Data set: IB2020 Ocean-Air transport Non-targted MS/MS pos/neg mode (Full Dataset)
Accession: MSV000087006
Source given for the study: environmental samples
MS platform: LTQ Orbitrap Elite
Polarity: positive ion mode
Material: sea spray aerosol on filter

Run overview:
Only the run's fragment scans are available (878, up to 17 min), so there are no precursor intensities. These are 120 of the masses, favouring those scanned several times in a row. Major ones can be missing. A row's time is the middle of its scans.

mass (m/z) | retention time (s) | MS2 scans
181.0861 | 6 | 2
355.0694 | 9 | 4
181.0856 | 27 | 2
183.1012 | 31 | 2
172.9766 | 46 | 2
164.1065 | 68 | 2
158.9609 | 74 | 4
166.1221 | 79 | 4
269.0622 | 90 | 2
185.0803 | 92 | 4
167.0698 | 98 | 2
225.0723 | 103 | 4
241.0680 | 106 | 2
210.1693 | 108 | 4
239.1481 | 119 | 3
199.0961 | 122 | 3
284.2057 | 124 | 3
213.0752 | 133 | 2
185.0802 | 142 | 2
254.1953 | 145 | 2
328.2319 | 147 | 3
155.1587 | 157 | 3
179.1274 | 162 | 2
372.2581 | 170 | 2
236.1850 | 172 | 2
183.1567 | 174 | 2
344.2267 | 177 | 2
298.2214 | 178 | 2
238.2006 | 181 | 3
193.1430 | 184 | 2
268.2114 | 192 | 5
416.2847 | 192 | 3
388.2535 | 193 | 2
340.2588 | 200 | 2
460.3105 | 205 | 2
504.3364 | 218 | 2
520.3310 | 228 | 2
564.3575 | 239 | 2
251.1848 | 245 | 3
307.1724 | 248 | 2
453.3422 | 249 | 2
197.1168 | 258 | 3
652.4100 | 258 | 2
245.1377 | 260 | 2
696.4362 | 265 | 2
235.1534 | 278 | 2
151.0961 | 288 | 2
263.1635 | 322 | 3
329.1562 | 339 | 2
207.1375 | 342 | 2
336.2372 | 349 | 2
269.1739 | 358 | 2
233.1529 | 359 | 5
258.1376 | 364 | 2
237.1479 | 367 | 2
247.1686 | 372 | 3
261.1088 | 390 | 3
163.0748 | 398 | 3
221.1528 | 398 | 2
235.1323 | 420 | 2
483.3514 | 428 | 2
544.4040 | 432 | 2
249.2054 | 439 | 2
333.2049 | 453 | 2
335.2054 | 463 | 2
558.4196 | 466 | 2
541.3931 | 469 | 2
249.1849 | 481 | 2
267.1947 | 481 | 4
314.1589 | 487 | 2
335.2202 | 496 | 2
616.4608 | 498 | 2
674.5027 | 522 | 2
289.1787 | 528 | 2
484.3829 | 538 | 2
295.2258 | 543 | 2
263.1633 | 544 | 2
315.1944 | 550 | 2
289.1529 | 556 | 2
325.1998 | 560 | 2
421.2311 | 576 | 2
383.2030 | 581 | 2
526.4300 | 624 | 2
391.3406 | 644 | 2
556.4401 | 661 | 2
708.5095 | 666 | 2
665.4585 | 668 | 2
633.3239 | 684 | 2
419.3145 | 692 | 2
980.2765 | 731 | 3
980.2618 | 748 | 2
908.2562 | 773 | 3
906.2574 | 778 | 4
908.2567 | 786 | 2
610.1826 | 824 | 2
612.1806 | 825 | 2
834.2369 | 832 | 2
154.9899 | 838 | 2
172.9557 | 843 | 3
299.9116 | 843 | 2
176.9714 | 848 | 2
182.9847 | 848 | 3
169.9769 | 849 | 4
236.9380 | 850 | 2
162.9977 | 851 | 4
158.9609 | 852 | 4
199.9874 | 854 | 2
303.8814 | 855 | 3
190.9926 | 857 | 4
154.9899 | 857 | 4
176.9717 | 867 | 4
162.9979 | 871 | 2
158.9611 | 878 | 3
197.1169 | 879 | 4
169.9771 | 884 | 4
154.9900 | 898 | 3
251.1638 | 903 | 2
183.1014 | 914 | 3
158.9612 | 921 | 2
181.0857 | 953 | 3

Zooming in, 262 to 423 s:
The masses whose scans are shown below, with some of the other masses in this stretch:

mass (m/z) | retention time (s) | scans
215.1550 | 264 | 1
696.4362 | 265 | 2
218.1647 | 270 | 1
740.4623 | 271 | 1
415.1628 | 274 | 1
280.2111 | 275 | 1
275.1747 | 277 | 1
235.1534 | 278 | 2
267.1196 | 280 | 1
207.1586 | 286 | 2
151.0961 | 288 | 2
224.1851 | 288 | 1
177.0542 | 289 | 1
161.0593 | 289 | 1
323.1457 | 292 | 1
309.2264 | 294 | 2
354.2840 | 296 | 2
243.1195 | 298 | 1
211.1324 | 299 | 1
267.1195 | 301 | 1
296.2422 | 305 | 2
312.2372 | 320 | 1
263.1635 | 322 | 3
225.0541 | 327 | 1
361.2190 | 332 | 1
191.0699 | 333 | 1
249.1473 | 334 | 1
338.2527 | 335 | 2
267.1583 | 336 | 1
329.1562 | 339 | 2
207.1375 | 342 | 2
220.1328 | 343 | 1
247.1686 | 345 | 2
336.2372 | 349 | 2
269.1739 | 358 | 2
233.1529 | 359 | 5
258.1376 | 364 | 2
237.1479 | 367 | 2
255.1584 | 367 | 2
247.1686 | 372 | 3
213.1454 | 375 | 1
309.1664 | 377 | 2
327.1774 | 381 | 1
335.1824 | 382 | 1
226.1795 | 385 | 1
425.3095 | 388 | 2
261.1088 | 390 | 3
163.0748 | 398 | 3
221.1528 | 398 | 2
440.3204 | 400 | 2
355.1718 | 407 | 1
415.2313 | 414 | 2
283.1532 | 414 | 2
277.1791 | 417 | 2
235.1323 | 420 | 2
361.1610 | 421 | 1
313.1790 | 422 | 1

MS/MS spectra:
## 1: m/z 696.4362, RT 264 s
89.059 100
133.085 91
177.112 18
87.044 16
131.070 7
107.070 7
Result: Likely HO-PEG15-OH, OCCOCCOCCOCCOCCOCCOCCOCCOCCOCCOCCOCCOCCOCCOCCO (C30H62O16, [M+NH4]+).
Ranked candidates for C30H62O16 [M+NH4]+: HO-PEG15-OH, OCCOCCOCCOCCOCCOCCOCCOCCOCCOCCOCCOCCOCCOCCOCCO 0.89; something else 0.11
Annotated peaks: m/z 87.044 C4H7O2+; m/z 89.059 C4H9O2+ from *CCOCCO; m/z 107.070 C4H11O3+ from *OCCOCCO; m/z 131.070 C6H11O3+; m/z 133.085 C6H13O3+ from *CCOCCOCCO; m/z 177.112 C8H17O4+ from *CCOCCOCCOCCO

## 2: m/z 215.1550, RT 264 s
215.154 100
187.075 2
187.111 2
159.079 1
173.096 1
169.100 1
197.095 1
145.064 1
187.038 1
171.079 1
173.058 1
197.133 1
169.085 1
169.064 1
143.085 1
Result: Fragments with one fitting formula: 169.100 C13H13+, 143.085 C11H11+.

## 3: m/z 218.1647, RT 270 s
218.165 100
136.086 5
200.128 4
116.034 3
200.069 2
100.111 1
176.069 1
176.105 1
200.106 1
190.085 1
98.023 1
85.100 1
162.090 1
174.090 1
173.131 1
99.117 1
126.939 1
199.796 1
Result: Composition C13H20N3+; not identified further. This scan alone may not settle the call.

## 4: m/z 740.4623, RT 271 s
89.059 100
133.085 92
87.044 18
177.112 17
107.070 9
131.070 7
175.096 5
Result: Likely HO-PEG16-OH, OCCOCCOCCOCCOCCOCCOCCOCCOCCOCCOCCOCCOCCOCCOCCOCCO (C32H66O17, [M+NH4]+). Class: Organooxygen compounds.
Ranked candidates for C32H66O17 [M+NH4]+: HO-PEG16-OH, OCCOCCOCCOCCOCCOCCOCCOCCOCCOCCOCCOCCOCCOCCOCCOCCO 0.84; something else 0.16
Annotated peaks: m/z 87.044 C4H7O2+; m/z 89.059 C4H9O2+ from *CCOCCO; m/z 107.070 C4H11O3+ from *OCCOCCO; m/z 131.070 C6H11O3+; m/z 133.085 C6H13O3+ from *CCOCCOCCO; m/z 175.096 C8H15O4+; m/z 177.112 C8H17O4+ from *CCOCCOCCOCCO

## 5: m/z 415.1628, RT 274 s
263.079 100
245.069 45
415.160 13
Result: Likely metal adduct ion.

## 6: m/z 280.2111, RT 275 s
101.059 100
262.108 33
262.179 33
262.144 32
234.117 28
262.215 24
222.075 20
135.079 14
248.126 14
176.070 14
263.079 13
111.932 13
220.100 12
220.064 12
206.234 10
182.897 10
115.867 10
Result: Tentative composition C13H30NO5+. The call may need more than this one scan.

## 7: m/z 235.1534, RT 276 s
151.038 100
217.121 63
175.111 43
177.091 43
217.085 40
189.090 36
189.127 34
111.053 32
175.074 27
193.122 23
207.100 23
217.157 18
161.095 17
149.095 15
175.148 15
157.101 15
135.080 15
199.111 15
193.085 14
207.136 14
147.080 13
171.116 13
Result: Not annotated.

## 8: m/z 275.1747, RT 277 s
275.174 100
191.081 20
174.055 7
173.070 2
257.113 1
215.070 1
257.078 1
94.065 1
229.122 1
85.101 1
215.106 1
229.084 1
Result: C16H23N2O2+; most likely C16H22N2O2 as [M+H]+. No structure assigned.
Annotated peaks: m/z 85.101 C6H13+; m/z 94.065 C6H8N+; m/z 173.070 C10H9N2O+; m/z 174.055 C10H8NO2+; m/z 191.081 C10H11N2O2+; m/z 215.106 C14H15O2+; m/z 229.122 C15H17O2+; m/z 275.174 C16H23N2O2+ (precursor)

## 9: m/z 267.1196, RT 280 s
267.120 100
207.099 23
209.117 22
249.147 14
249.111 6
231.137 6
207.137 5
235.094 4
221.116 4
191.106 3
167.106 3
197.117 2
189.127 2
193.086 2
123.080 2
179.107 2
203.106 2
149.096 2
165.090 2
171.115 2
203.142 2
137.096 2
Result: Tentative composition C12H20NaO5+. May be an in-source fragment.
Annotated peaks: m/z 123.080 C8H11O+; m/z 137.096 C9H13O+; m/z 149.096 C10H13O+; m/z 165.090 C10H13O2+; m/z 167.106 C10H15O2+; m/z 179.107 C11H15O2+; m/z 191.106 C12H15O2+; m/z 193.086 C11H13O3+; m/z 197.117 C11H17O3+; m/z 207.099 C10H16NaO3+; m/z 209.117 C12H17O3+; m/z 267.120 C12H20NaO5+ (precursor)

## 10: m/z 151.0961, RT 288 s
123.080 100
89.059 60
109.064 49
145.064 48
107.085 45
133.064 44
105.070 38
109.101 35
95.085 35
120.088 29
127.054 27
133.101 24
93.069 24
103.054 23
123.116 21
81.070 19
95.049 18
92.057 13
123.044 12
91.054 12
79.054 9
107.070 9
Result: Composition C6H15O4+; not identified further. May be an in-source fragment.

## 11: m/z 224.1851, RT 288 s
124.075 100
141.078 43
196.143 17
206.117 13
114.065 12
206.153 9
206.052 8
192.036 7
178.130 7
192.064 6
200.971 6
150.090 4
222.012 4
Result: Tentative composition C10H26NO4+. Another ion of the same compound would help confirm this.

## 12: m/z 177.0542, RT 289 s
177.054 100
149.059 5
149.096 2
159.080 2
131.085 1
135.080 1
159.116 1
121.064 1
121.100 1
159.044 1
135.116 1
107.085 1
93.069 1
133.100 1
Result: Tentative composition C10H9O3+. The call may need more than this one scan.

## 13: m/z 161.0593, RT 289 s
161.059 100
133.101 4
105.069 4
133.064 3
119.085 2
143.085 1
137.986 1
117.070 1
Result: Composition C10H9O2+; not identified further.

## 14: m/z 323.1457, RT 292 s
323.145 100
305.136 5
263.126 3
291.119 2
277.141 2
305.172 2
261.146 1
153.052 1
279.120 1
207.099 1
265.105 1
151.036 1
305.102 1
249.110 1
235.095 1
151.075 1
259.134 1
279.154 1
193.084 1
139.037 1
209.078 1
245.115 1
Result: Tentative composition C15H24NaO6+. This scan alone may not settle the call.
Annotated peaks: m/z 139.037 C5H8NaO3+; m/z 151.036 C6H8NaO3+; m/z 151.075 C9H11O2+; m/z 153.052 C6H10NaO3+; m/z 193.084 C9H14NaO3+; m/z 207.099 C10H16NaO3+; m/z 209.078 C9H14NaO4+; m/z 235.095 C13H15O4+; m/z 261.146 C14H22NaO3+; m/z 265.105 C12H18NaO5+; m/z 279.120 C13H20NaO5+; m/z 291.119 C14H20NaO5+; m/z 305.136 C15H22NaO5+; m/z 323.145 C15H24NaO6+ (precursor)

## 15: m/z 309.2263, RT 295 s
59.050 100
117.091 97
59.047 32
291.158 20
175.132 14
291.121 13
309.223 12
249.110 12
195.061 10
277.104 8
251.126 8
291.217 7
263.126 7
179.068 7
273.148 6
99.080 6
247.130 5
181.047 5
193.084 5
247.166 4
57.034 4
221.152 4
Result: Likely PPG (5), CC(O)COC(C)COC(C)COC(C)COC(C)CO or a close isomer (C15H32O6, [M+H]+). This scan alone may not settle the call.
Ranked candidates for C15H32O6 [M+H]+: PPG (5), CC(O)COC(C)COC(C)COC(C)COC(C)CO 0.39; something else 0.61
Annotated peaks: m/z 57.034 C3H5O+; m/z 59.050 C3H7O+; m/z 99.080 C6H11O+; m/z 117.091 C6H13O2+; m/z 175.132 C9H19O3+; m/z 309.223 C15H33O6+ (precursor)

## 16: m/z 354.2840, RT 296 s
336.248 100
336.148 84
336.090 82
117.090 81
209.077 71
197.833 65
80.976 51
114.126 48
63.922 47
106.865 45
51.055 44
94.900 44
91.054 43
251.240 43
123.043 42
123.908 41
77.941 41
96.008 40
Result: Composition C17H40NO6+; not identified further. This scan alone may not settle the call.

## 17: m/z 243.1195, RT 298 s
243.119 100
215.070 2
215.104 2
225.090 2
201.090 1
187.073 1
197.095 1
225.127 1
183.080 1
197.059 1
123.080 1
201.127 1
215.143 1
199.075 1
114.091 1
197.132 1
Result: Fragments with one fitting formula: 114.091 C6H12NO+.

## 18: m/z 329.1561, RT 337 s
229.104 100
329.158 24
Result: C14H26NaO7+; most likely C14H26O7 as [M+Na]+. No structure assigned.
Ranked candidates for C14H26O7 [M+Na]+: CCOC(=O)CCOCCOCCOCCC(=O)OCC 0.13; something else 0.87
Annotated peaks: m/z 229.104 C9H18NaO5+; m/z 329.158 C14H26NaO7+ (precursor)

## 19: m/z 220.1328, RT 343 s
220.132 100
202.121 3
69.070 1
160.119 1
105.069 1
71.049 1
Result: Tentative composition C13H18NO2+.

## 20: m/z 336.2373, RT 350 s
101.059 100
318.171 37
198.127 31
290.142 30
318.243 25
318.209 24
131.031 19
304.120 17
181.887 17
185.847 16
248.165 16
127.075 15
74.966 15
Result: Fragments with one fitting formula: 127.075 C7H11O2+, 101.059 C5H9O2+.

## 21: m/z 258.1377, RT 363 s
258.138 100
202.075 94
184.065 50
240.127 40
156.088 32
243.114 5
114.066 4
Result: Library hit: Terbutrynesulfoxide; C10H19N5OS; [M+H]+; CCNc1nc(NC(C)(C)C)nc(S(C)=O)n1.
Annotated peaks: m/z 114.066 C4H8N3O+; m/z 156.088 C5H10N5O+; m/z 184.065 C6H10N5S+; m/z 202.075 C6H12N5OS+ from *Nc1nc(NCC)nc(S(C)=O)n1; m/z 240.127 C10H18N5S+; m/z 258.138 C10H20N5OS+ (precursor)

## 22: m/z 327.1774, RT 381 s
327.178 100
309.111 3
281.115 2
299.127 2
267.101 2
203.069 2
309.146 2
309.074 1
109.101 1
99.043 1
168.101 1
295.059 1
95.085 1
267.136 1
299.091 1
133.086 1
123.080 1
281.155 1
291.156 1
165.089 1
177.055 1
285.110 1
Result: Mass differences fit 2 H2O to 291.156. Fragments with one fitting formula: 133.086 C6H13O3+, 123.080 C8H11O+, 109.101 C8H13+, 99.043 C5H7O2+, 95.085 C7H11+.

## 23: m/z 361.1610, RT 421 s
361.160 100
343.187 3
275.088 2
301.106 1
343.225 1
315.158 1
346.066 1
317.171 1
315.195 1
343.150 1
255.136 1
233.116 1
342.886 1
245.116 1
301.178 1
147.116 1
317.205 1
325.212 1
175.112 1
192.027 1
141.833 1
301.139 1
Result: Tentative composition C18H26NaO6+.

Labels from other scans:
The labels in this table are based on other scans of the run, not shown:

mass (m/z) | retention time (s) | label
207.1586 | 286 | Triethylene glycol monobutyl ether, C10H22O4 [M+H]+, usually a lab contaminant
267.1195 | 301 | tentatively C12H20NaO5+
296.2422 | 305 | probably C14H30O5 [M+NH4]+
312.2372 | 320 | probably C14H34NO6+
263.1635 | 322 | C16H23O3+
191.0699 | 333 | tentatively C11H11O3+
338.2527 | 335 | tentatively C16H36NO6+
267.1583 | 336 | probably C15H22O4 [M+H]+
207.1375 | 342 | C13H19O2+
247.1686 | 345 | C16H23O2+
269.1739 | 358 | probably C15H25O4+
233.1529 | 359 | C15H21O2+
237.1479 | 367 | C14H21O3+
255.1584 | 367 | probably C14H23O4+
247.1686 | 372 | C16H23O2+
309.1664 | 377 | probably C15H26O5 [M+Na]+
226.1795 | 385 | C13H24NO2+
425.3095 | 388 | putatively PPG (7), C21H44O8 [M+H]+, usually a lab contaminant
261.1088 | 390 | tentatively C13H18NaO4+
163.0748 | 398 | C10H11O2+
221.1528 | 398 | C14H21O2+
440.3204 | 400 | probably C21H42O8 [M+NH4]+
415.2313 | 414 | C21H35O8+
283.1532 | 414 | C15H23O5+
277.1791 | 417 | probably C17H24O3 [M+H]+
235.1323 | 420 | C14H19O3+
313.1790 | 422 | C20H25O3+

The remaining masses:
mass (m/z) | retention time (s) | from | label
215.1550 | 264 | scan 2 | unknown
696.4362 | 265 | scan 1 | likely HO-PEG15-OH, C30H62O16 [M+NH4]+, usually a lab contaminant
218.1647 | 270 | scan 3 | probably C13H20N3+
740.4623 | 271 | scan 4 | likely HO-PEG16-OH, C32H66O17 [M+NH4]+, usually a lab contaminant
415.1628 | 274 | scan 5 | probably a metal adduct ion
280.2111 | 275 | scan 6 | tentatively C13H30NO5+
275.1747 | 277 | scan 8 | probably C16H22N2O2 [M+H]+
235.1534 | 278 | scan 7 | unknown
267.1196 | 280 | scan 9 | tentatively C12H20NaO5+
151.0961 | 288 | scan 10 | probably C6H15O4+
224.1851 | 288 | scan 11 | tentatively C10H26NO4+
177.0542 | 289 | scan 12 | tentatively C10H9O3+
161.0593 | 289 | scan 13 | probably C10H9O2+
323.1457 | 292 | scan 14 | tentatively C15H24NaO6+
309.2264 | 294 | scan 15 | likely PPG (5) or an isomer, C15H32O6 [M+H]+, usually a lab contaminant
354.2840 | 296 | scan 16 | probably C17H40NO6+
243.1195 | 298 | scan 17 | unknown
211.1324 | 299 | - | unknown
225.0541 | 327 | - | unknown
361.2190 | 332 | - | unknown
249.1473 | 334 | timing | probably [M+H-H2O]+ of the molecule that gives 267.1583 (C15H22O4)
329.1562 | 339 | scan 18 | probably C14H26O7 [M+Na]+
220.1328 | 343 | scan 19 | tentatively C13H18NO2+
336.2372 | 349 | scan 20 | unknown
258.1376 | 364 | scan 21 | putatively Terbutrynesulfoxide, C10H19N5OS [M+H]+
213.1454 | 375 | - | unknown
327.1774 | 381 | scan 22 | unknown
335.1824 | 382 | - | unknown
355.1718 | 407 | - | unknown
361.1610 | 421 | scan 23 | tentatively C18H26NaO6+

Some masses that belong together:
- At 336 s, 2 masses probably come from one molecule, C15H22O4: 267.1583 [M+H]+ and 249.1473 [M+H-H2O]+.